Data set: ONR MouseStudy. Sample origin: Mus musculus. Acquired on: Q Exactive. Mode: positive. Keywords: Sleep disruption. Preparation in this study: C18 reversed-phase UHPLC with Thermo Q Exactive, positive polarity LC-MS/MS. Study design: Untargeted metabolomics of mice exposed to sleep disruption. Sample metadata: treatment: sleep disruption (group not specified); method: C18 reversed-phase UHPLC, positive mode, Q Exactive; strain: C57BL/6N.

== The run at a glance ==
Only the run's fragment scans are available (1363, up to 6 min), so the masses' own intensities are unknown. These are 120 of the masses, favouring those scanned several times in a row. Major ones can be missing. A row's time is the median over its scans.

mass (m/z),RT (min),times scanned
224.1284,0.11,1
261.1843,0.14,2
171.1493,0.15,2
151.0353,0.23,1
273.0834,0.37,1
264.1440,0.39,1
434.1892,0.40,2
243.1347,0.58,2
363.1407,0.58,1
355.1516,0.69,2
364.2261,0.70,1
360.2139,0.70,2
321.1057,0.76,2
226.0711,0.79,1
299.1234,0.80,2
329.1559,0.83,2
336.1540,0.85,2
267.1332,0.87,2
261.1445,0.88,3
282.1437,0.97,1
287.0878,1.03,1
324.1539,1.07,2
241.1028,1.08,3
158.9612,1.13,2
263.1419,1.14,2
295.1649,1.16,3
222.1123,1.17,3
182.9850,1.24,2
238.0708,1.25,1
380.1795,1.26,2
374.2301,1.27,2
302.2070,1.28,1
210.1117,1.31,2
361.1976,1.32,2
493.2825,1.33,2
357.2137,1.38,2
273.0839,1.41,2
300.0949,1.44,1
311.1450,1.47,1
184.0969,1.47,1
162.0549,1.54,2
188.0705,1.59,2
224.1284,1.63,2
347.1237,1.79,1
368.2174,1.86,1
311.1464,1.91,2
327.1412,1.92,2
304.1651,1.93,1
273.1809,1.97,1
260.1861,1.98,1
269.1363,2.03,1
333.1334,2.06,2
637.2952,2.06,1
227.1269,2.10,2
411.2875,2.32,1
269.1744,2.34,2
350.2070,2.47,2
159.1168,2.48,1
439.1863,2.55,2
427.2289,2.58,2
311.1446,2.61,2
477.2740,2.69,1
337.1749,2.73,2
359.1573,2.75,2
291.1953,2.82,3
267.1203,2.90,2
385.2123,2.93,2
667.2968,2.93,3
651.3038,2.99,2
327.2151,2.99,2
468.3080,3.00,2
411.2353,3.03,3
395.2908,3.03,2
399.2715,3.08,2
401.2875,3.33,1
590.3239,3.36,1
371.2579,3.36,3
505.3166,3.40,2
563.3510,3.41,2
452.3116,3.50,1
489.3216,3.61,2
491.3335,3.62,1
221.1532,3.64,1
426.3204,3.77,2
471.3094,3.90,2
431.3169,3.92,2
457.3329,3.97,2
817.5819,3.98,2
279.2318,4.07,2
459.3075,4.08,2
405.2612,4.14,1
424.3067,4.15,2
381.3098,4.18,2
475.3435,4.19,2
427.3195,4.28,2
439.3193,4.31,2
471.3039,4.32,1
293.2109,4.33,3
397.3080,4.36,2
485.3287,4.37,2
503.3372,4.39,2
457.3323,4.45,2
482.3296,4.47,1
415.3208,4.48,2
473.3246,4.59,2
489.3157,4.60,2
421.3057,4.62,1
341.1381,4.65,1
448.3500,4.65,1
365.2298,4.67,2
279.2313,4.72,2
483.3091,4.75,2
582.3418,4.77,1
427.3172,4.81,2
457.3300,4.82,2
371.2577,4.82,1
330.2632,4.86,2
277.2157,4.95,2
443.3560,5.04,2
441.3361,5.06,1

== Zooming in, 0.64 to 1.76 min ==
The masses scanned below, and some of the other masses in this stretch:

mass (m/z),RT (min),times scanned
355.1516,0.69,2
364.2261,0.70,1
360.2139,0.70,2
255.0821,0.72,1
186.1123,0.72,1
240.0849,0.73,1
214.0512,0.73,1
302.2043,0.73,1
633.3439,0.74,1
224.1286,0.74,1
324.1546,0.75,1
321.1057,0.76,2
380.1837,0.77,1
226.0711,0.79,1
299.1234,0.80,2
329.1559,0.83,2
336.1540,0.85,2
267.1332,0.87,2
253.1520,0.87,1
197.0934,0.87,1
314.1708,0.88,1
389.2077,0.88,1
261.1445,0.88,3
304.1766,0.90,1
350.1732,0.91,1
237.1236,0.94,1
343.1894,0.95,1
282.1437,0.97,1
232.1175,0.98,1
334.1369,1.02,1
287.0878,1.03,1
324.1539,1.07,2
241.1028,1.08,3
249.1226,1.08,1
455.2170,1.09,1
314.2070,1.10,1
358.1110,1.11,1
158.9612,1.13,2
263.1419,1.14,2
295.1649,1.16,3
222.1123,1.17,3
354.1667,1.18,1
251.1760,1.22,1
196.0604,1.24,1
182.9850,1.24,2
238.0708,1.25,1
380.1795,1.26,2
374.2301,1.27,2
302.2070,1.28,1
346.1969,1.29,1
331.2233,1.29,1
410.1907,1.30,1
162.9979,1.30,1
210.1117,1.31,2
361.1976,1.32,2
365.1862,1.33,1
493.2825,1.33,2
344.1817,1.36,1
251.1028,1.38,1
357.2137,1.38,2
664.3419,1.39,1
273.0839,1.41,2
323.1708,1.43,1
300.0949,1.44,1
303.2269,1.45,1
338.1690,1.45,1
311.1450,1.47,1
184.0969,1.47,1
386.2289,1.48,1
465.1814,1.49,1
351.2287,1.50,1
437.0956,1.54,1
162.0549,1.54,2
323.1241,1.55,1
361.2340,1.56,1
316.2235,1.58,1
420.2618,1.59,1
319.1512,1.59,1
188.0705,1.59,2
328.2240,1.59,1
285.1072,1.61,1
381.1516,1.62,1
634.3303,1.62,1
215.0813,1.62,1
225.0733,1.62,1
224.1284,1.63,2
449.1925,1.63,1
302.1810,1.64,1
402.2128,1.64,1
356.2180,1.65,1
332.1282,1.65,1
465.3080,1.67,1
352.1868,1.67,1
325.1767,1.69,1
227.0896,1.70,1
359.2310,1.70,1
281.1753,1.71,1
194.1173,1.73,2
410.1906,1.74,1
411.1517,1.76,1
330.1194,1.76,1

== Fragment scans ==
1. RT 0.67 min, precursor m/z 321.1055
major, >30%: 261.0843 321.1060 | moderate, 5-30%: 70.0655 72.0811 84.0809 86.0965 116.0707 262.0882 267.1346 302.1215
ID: Tentative composition C13H18N2NaO6+. Another ion of the same compound would help confirm this. (p = 0.78).
Annotated peaks: 70.0655 C4H8N+ | 72.0811 C4H10N+ | 84.0809 C5H10N+ | 86.0965 C5H12N+ | 116.0707 C5H10NO2+ | 261.0843 C11H14N2NaO4+ (loss of C2H4O2) | 321.1060 C13H18N2NaO6+ precursor

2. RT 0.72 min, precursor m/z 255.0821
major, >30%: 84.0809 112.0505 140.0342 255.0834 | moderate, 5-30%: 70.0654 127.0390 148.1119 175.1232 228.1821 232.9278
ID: No confident match or formula.

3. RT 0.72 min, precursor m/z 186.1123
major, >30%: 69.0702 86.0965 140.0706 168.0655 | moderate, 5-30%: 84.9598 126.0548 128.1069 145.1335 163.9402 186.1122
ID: Tentative composition C9H16NO3+. (p = 0.72).
Annotated peaks: 69.0702 C5H9+ | 86.0965 C5H12N+ | 126.0548 C6H8NO2+ (loss of C3H8O) | 128.1069 C7H14NO+ (loss of C2H2O2) | 140.0706 C7H10NO2+ (loss of C2H6O) | 186.1122 C9H16NO3+ precursor

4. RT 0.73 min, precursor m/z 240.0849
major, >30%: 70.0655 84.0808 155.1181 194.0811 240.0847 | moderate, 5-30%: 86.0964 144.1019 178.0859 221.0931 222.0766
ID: Small ions: 86.0964 C5H12N+, 84.0808 C5H10N+, 70.0655 C4H8N+.

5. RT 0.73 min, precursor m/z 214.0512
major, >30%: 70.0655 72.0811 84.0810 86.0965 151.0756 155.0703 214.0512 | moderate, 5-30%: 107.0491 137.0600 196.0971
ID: Tentative composition C7H13NNaO3S+. Another ion of the same compound would help confirm this. (p = 0.69).
Annotated peaks: 70.0655 C4H8N+ | 72.0811 C4H10N+ | 84.0810 C5H10N+ | 86.0965 C5H12N+ | 107.0491 C7H7O+ | 214.0512 C7H13NNaO3S+ precursor

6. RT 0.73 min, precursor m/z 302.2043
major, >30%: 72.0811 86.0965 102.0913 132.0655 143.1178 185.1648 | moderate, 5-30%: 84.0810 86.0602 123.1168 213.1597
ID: Small ions: 86.0965 C5H12N+, 86.0602 C4H8NO+, 84.0810 C5H10N+, 72.0811 C4H10N+.

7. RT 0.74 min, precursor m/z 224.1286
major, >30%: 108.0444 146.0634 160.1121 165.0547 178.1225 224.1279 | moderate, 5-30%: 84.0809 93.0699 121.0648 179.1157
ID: Tentative composition C12H18NO3+. (p = 0.69).
Annotated peaks: 84.0809 C5H10N+ | 93.0699 C7H9+ | 108.0444 C6H6NO+ | 121.0648 C8H9O+ | 160.1121 C11H14N+ (loss of CH2O2 + H2O) | 165.0547 C9H9O3+ (loss of C3H9N) | 178.1225 C11H16NO+ (loss of CH2O2) | 224.1279 C12H18NO3+ precursor

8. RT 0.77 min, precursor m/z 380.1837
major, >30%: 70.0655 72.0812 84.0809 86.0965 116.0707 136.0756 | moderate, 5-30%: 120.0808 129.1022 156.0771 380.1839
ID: C18H26N3O6+; most likely C18H25N3O6 as [M+H]+. No structure assigned. (p = 0.97).
Annotated peaks: 70.0655 C4H8N+ | 72.0812 C4H10N+ | 84.0809 C5H10N+ | 86.0965 C5H12N+ | 116.0707 C5H10NO2+ | 120.0808 C8H10N+ | 129.1022 C6H13N2O+ | 136.0756 C8H10NO+ | 156.0771 C6H10N3O2+ | 380.1839 C18H26N3O6+ precursor
Ranked candidates for C18H25N3O6 [M+H]+: Tyr-Thr-Pro, CC(O)C(NC(=O)C(N)Cc1ccc(O)cc1)C(=O)N1CCCC1C(=O)O: 0.08 | Thr-Tyr-Pro, CC(O)C(N)C(=O)NC(Cc1ccc(O)cc1)C(=O)N1CCCC1C(=O)O: 0.03 | not listed: 0.89

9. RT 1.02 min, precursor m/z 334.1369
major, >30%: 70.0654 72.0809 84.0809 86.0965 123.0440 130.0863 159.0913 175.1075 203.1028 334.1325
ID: Ranked ion formulas (unconfirmed): C14H21N3NaO5+ 0.14; C14H19F3N3O3+ 0.09. Small ions: 159.0913 C10H11N2+, 86.0965 C5H12N+, 84.0809 C5H10N+, 72.0809 C4H10N+, 70.0654 C4H8N+.

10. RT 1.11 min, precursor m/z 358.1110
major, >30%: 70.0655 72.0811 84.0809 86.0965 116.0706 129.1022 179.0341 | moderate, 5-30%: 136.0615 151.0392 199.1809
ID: Composition C15H20NO9+; not identified further. (p = 0.91).
Annotated peaks: 70.0655 C4H8N+ | 72.0811 C4H10N+ | 84.0809 C5H10N+ | 86.0965 C5H12N+ | 116.0706 C5H10NO2+ | 136.0615 C4H10NO4+ | 151.0392 C8H7O3+ | 179.0341 C9H7O4+

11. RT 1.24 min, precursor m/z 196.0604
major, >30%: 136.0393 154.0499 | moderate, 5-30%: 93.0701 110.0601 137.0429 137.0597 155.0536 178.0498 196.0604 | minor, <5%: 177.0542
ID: Composition C9H10NO4+; not identified further. (p = 1.00).
Annotated peaks: 93.0701 C7H9+ | 110.0601 C6H8NO+ (loss of C3H2O3) | 136.0393 C7H6NO2+ (loss of C2H4O2) | 137.0597 C8H9O2+ (loss of CHNO2) | 154.0499 C7H8NO3+ (loss of C2H2O) | 178.0498 C9H8NO3+ (loss of H2O) | 196.0604 C9H10NO4+ precursor

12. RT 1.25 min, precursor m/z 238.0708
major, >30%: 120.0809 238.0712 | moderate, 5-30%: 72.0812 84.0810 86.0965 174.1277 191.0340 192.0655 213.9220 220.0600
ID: Tentative composition C11H12NO5+. (p = 0.54).
Annotated peaks: 120.0809 C8H10N+ | 191.0340 C10H7O4+ (loss of CH5NO) | 192.0655 C10H10NO3+ (loss of CH2O2) | 220.0600 C11H10NO4+ (loss of H2O) | 238.0712 C11H12NO5+ precursor

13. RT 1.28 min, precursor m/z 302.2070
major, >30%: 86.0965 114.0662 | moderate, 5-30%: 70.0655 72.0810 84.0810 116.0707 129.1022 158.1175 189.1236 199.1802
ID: C14H28N3O4+; most likely C14H27N3O4 as [M+H]+. No structure assigned. (p = 0.91).
Annotated peaks: 70.0655 C4H8N+ | 72.0810 C4H10N+ | 84.0810 C5H10N+ | 86.0965 C5H12N+ | 114.0662 C4H8N3O+ | 129.1022 C6H13N2O+ | 158.1175 C8H16NO2+ | 189.1236 C8H17N2O3+ | 199.1802 C11H23N2O+

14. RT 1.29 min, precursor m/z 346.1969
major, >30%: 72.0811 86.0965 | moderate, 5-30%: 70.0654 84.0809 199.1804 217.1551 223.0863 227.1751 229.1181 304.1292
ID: C15H28N3O6+; most likely C15H27N3O6 as [M+H]+. No structure assigned. (p = 0.98).
Annotated peaks: 70.0654 C4H8N+ | 72.0811 C4H10N+ | 84.0809 C5H10N+ | 86.0965 C5H12N+ | 199.1804 C11H23N2O+ | 217.1551 C10H21N2O3+ | 227.1751 C12H23N2O2+ | 229.1181 C10H17N2O4+

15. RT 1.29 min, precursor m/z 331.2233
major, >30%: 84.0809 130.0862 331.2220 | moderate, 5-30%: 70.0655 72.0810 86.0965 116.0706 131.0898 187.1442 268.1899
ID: C16H31N2O5+; most likely C16H30N2O5 as [M+H]+. No structure assigned. (p = 0.93). Likely class: Carboxylic acids and derivatives.
Annotated peaks: 70.0655 C4H8N+ | 72.0810 C4H10N+ | 84.0809 C5H10N+ | 86.0965 C5H12N+ | 116.0706 C5H10NO2+ | 130.0862 C6H12NO2+ | 187.1442 C9H19N2O2+ | 268.1899 C15H26NO3+ (loss of CH5NO2) | 331.2220 C16H31N2O5+ precursor
Ranked candidates for C16H30N2O5 [M+H]+: NC(CCCCNC(=O)CCCCCCCCC(=O)O)C(=O)O (in silico): 0.12 | NCCCCC(NC(=O)CCCCCCCCC(=O)O)C(=O)O (in silico): 0.07 | not listed: 0.81

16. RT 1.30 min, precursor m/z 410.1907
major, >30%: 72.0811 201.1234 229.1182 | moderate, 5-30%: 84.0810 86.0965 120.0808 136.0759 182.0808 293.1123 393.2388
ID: C19H28N3O7+; most likely C19H27N3O7 as [M+H]+. No structure assigned. (p = 0.97).
Annotated peaks: 72.0811 C4H10N+ | 84.0810 C5H10N+ | 86.0965 C5H12N+ | 120.0808 C8H10N+ | 136.0759 C8H10NO+ | 182.0808 C9H12NO3+ | 201.1234 C9H17N2O3+ | 229.1182 C10H17N2O4+ | 293.1123 C14H17N2O5+
Ranked candidates for C19H27N3O7 [M+H]+: Val-Glu-Tyr, CC(C)C(N)C(=O)NC(CCC(=O)O)C(=O)NC(Cc1ccc(O)cc1)C(=O)O: 0.48 | Glu-Val-Tyr, CC(C)C(NC(=O)C(N)CCC(=O)O)C(=O)NC(Cc1ccc(O)cc1)C(=O)O: 0.08 | not listed: 0.44

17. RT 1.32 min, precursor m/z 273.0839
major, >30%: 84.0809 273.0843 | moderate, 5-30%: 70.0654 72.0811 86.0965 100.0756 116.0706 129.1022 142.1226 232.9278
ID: Composition C12H14N2NaO4+; not identified further. Another ion of the same compound would help confirm this. (p = 0.91).
Annotated peaks: 70.0654 C4H8N+ | 72.0811 C4H10N+ | 84.0809 C5H10N+ | 100.0756 C5H10NO+ | 116.0706 C5H10NO2+ | 273.0843 C12H14N2NaO4+ precursor

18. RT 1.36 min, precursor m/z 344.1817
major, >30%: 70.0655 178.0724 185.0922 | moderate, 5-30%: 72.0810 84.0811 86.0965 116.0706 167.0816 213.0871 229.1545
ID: C15H26N3O6+; most likely C15H25N3O6 as [M+H]+. No structure assigned. (p = 0.95).
Annotated peaks: 70.0655 C4H8N+ | 72.0810 C4H10N+ | 84.0811 C5H10N+ | 86.0965 C5H12N+ | 116.0706 C5H10NO2+ | 167.0816 C8H11N2O2+ | 185.0922 C8H13N2O3+ | 213.0871 C9H13N2O4+ | 229.1545 C11H21N2O3+
Ranked candidates for C15H25N3O6 [M+H]+: Asp-Pro-Ile, CCC(C)C(NC(=O)C1CCCN1C(=O)C(N)CC(=O)O)C(=O)O: 0.10 | not listed: 0.90

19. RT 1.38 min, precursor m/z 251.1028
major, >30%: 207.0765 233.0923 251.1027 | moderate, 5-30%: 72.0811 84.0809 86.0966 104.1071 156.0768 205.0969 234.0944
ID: Composition C12H15N2O4+; not identified further. (p = 0.96).
Annotated peaks: 72.0811 C4H10N+ | 84.0809 C5H10N+ | 205.0969 C11H13N2O2+ (loss of CH2O2) | 207.0765 C10H11N2O3+ (loss of C2H4O) | 233.0923 C12H13N2O3+ (loss of H2O) | 251.1027 C12H15N2O4+ precursor

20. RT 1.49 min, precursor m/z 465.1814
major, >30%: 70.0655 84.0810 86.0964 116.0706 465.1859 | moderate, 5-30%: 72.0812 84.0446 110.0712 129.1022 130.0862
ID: Ranked ion formulas (unconfirmed): C17H29N4O11+ 0.15. Small ions: 116.0706 C5H10NO2+, 86.0964 C5H12N+, 84.0810 C5H10N+, 84.0446 C4H6NO+, 72.0812 C4H10N+, 70.0655 C4H8N+.

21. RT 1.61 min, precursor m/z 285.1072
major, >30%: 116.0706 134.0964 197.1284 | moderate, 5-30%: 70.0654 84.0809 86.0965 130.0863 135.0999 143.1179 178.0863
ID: Ranked ion formulas (unconfirmed): C12H17N2O6+ 0.89. If right, neutral C12H16N2O6, [M+H]+. Under C12H17N2O6+: assigned ions: 197.1284 C10H17N2O2+, 178.0863 C10H12NO2+, 134.0964 C9H12N+, 130.0863 C6H12NO2+, 116.0706 C5H10NO2+, 86.0965 C5H12N+, 84.0809 C5H10N+, 70.0654 C4H8N+.

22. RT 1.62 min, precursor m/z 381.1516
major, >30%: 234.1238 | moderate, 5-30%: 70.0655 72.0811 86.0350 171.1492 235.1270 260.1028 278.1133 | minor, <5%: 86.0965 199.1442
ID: Small ions: 72.0811 C4H10N+, 70.0655 C4H8N+.

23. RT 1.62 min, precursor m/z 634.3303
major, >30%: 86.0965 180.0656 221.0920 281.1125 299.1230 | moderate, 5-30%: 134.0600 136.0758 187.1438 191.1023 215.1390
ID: Tentative composition C27H48N5O12+. (p = 0.50).
Annotated peaks: 86.0965 C5H12N+ | 134.0600 C8H8NO+ | 136.0758 C8H10NO+ | 180.0656 C9H10NO3+ | 187.1438 C9H19N2O2+ | 191.1023 C7H15N2O4+ | 215.1390 C10H19N2O3+ | 221.0920 C11H13N2O3+ | 281.1125 C13H17N2O5+ | 299.1230 C13H19N2O6+

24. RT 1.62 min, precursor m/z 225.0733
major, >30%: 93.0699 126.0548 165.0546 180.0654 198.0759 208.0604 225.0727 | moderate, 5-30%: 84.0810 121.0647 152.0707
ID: Small ions: 93.0699 C7H9+.

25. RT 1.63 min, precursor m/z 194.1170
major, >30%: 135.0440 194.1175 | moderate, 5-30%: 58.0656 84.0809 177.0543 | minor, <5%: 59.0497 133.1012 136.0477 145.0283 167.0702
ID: C11H16NO2+; most likely C11H15NO2 as [M+H]+. No structure assigned. (p = 0.87).
Annotated peaks: 58.0656 C3H8N+ | 59.0497 C3H7O+ | 84.0809 C5H10N+ | 135.0440 C8H7O2+ (loss of C3H9N) | 194.1175 C11H16NO2+ precursor

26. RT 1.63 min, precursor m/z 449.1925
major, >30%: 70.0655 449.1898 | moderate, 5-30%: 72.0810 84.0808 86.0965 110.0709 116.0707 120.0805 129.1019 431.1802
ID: Ranked ion formulas (unconfirmed): C23H25N6O4+ 0.27. Small ions: 120.0805 C8H10N+, 116.0707 C5H10NO2+, 110.0709 C5H8N3+, 86.0965 C5H12N+, 84.0808 C5H10N+, 72.0810 C4H10N+, 70.0655 C4H8N+.

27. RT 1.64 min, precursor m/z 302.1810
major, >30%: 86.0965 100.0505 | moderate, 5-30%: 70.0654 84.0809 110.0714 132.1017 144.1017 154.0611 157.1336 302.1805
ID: Small ions: 86.0965 C5H12N+, 84.0809 C5H10N+, 70.0654 C4H8N+.

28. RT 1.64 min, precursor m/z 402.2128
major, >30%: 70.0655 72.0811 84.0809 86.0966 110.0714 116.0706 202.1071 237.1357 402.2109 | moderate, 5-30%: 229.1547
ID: C19H32NO8+; most likely C19H31NO8 as [M+H]+. No structure assigned. (p = 0.87). Likely class: Carboxylic acids and derivatives. A better scan would help confirm this.
Annotated peaks: 70.0655 C4H8N+ | 72.0811 C4H10N+ | 84.0809 C5H10N+ | 86.0966 C5H12N+ | 116.0706 C5H10NO2+ | 202.1071 C9H16NO4+ | 237.1357 C13H19NO3+• | 402.2109 C19H32NO8+ precursor
Ranked candidates for C19H31NO8 [M+H]+: CC1(C)CC(OC(=O)CCC(=O)O)CC(C)(C)N1CCOC(=O)CCC(=O)O (in silico): 0.18 | not listed: 0.82

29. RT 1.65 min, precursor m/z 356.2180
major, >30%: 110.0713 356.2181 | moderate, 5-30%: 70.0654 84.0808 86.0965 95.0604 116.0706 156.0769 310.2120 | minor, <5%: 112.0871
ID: C17H30N3O5+; most likely C17H29N3O5 as [M+H]+. No structure assigned. (p = 0.83).
Annotated peaks: 70.0654 C4H8N+ | 84.0808 C5H10N+ | 86.0965 C5H12N+ | 95.0604 C5H7N2+ | 110.0713 C5H8N3+ | 112.0871 C5H10N3+ | 116.0706 C5H10NO2+ | 156.0769 C6H10N3O2+ | 310.2120 C16H28N3O3+ (loss of CH2O2) | 356.2181 C17H30N3O5+ precursor

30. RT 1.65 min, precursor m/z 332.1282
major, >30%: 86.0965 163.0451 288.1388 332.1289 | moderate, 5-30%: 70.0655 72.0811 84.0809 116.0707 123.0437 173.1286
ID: Neutral losses: CO2 to 288.1388. Small ions: 116.0707 C5H10NO2+, 86.0965 C5H12N+, 84.0809 C5H10N+, 72.0811 C4H10N+, 70.0655 C4H8N+.

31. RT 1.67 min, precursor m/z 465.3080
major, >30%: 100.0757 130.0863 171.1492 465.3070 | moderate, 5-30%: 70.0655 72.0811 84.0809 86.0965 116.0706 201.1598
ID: C24H41N4O5+; most likely C24H40N4O5 as [M+H]+. No structure assigned. (p = 0.75).
Annotated peaks: 70.0655 C4H8N+ | 72.0811 C4H10N+ | 84.0809 C5H10N+ | 86.0965 C5H12N+ | 100.0757 C5H10NO+ | 116.0706 C5H10NO2+ | 130.0863 C6H12NO2+ | 171.1492 C9H19N2O+ | 201.1598 C10H21N2O2+ | 465.3070 C24H41N4O5+ precursor
Ranked candidates for C24H40N4O5 [M+H]+: CC(=O)NCCCNCCCCN(CCCNC(=O)C(C)O)C(=O)CCc1ccc(O)cc1 (in silico): 0.11 | not listed: 0.89

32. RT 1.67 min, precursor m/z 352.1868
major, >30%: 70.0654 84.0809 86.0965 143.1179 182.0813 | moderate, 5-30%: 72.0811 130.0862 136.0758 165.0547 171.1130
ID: C17H26N3O5+; most likely C17H25N3O5 as [M+H]+. No structure assigned. (p = 0.98).
Annotated peaks: 70.0654 C4H8N+ | 72.0811 C4H10N+ | 84.0809 C5H10N+ | 86.0965 C5H12N+ | 130.0862 C6H12NO2+ | 136.0758 C8H10NO+ | 143.1179 C7H15N2O+ | 165.0547 C9H9O3+ | 171.1130 C8H15N2O2+ | 182.0813 C9H12NO3+
Ranked candidates for C17H25N3O5 [M+H]+: Gly-Leu-Tyr, CC(C)CC(NC(=O)CN)C(=O)NC(Cc1ccc(O)cc1)C(=O)O: 0.07 | Gly-Ile-Tyr, CCC(C)C(NC(=O)CN)C(=O)NC(Cc1ccc(O)cc1)C(=O)O: 0.06 | Ile-Gly-Tyr, CCC(C)C(N)C(=O)NCC(=O)NC(Cc1ccc(O)cc1)C(=O)O: 0.06 | Leu-Gly-Tyr, CC(C)CC(N)C(=O)NCC(=O)NC(Cc1ccc(O)cc1)C(=O)O: 0.05 | not listed: 0.76

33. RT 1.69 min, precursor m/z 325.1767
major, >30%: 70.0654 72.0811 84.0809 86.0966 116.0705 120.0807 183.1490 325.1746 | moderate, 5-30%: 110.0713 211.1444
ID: Tentative composition C16H25N2O5+. The call may need more than this one scan. (p = 0.76).
Annotated peaks: 70.0654 C4H8N+ | 72.0811 C4H10N+ | 84.0809 C5H10N+ | 86.0966 C5H12N+ | 116.0705 C5H10NO2+ | 120.0807 C8H10N+ | 183.1490 C10H19N2O+ | 211.1444 C11H19N2O2+ | 325.1746 C16H25N2O5+ precursor

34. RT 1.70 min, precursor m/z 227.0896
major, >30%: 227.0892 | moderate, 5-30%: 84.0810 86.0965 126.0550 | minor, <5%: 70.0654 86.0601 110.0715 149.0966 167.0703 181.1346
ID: Small ions: 86.0601 C4H8NO+, 84.0810 C5H10N+, 70.0654 C4H8N+.

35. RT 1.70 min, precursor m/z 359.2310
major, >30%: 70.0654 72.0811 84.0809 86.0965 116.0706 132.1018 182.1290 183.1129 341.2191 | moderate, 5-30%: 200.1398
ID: [M+H]+ of C16H30N4O5; a weak lead is Gln-Val-Leu, CC(C)CC(NC(=O)C(NC(=O)C(N)CCC(N)=O)C(C)C)C(=O)O or something close to it. (p = 0.52).
Annotated peaks: 70.0654 C4H8N+ | 72.0811 C4H10N+ | 84.0809 C5H10N+ | 86.0965 C5H12N+ | 116.0706 C5H10NO2+ | 132.1018 C6H14NO2+ | 182.1290 C9H16N3O+ | 183.1129 C9H15N2O2+ | 200.1398 C9H18N3O2+ | 341.2191 C16H29N4O4+ (loss of H2O)
Ranked candidates for C16H30N4O5 [M+H]+: Gln-Val-Leu, CC(C)CC(NC(=O)C(NC(=O)C(N)CCC(N)=O)C(C)C)C(=O)O: 0.33 | Gln-Val-Ile, CCC(C)C(NC(=O)C(NC(=O)C(N)CCC(N)=O)C(C)C)C(=O)O: 0.12 | not listed: 0.55

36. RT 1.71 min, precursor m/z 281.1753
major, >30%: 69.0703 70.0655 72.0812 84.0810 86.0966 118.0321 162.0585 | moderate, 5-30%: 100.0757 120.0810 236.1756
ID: Small ions: 120.0810 C8H10N+, 86.0966 C5H12N+, 84.0810 C5H10N+, 72.0812 C4H10N+, 70.0655 C4H8N+, 69.0703 C5H9+.

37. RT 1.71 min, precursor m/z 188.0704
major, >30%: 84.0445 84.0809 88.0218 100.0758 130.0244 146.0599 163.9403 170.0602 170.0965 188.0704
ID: Composition C11H10NO2+; not identified further. Possibly formed in the source.

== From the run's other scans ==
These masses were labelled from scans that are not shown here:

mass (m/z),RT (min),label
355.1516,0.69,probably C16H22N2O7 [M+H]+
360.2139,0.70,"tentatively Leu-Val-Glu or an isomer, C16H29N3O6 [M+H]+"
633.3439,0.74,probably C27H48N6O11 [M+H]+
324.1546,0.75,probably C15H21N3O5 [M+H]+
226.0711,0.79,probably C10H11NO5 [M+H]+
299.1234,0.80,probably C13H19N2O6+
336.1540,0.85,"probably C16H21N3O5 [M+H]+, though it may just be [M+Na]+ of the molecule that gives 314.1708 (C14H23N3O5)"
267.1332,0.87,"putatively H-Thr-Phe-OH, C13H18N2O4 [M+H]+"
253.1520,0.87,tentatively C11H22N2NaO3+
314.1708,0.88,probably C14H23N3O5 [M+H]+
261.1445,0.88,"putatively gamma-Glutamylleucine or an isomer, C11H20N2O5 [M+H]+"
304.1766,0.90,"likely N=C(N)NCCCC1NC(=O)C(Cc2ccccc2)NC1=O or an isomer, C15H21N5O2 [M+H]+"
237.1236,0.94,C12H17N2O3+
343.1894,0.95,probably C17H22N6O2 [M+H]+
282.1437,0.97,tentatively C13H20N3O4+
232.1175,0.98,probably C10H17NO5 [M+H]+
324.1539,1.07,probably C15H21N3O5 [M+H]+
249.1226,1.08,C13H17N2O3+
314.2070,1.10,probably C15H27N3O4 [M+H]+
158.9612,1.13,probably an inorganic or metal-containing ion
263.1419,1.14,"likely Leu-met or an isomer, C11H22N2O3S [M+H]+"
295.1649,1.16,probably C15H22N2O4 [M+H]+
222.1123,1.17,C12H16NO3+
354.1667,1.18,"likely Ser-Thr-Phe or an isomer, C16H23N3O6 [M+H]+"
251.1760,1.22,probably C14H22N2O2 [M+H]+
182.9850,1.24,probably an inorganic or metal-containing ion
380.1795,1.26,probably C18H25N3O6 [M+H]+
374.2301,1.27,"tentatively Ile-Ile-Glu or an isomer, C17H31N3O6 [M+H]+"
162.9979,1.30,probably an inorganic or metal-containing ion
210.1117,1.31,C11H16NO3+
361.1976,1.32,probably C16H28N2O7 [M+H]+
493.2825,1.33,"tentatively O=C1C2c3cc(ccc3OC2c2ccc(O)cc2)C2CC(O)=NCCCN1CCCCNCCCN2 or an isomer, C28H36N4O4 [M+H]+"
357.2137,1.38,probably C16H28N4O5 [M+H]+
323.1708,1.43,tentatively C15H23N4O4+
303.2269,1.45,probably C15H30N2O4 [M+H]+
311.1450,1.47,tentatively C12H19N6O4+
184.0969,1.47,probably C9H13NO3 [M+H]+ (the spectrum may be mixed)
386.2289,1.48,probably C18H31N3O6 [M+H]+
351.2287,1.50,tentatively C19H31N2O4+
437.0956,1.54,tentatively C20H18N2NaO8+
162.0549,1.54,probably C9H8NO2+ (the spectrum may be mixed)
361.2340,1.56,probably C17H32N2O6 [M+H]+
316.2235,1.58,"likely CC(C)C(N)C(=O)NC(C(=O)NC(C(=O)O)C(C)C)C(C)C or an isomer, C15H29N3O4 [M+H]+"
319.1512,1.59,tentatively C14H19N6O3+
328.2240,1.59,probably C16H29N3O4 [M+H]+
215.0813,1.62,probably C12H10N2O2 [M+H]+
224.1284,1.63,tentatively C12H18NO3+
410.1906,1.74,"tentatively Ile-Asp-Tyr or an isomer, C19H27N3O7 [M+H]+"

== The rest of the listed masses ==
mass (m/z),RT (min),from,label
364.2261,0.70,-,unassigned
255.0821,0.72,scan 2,unassigned
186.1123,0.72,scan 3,tentatively C9H16NO3+
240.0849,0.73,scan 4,unassigned
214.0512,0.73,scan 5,tentatively C7H13NNaO3S+
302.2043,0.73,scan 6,unassigned
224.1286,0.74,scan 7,tentatively C12H18NO3+
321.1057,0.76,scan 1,tentatively C13H18N2NaO6+
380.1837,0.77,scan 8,probably C18H25N3O6 [M+H]+
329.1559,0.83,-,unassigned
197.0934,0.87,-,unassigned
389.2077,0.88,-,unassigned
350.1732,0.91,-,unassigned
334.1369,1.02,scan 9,unassigned
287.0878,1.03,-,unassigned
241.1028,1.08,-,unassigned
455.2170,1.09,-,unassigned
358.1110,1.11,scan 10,C15H20NO9+
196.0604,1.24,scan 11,C9H10NO4+
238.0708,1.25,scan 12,tentatively C11H12NO5+
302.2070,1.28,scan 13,probably C14H27N3O4 [M+H]+
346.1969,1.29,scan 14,probably C15H27N3O6 [M+H]+
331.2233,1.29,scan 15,probably C16H30N2O5 [M+H]+
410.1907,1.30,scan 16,probably C19H27N3O7 [M+H]+
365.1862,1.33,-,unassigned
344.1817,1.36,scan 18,probably C15H25N3O6 [M+H]+
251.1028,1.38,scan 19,C12H15N2O4+
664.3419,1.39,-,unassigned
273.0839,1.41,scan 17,probably C12H14N2NaO4+
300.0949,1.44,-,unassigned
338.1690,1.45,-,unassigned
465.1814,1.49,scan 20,unassigned
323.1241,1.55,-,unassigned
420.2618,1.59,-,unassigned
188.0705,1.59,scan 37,probably C11H10NO2+
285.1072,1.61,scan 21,unassigned
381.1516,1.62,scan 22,unassigned
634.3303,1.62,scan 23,tentatively C27H48N5O12+
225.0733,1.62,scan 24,unassigned
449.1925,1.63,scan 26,unassigned
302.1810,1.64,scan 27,unassigned
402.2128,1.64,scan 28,probably C19H31NO8 [M+H]+
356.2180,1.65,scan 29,probably C17H29N3O5 [M+H]+
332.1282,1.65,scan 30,unassigned
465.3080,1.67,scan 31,probably C24H40N4O5 [M+H]+
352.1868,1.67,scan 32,probably C17H25N3O5 [M+H]+
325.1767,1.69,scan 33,tentatively C16H25N2O5+
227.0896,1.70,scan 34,unassigned
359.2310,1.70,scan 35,"tentatively Gln-Val-Leu or an isomer, C16H30N4O5 [M+H]+"
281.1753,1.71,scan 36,unassigned
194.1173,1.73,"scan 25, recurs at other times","probably C11H15NO2 [M+H]+ (perhaps background, or a peak's tail)"
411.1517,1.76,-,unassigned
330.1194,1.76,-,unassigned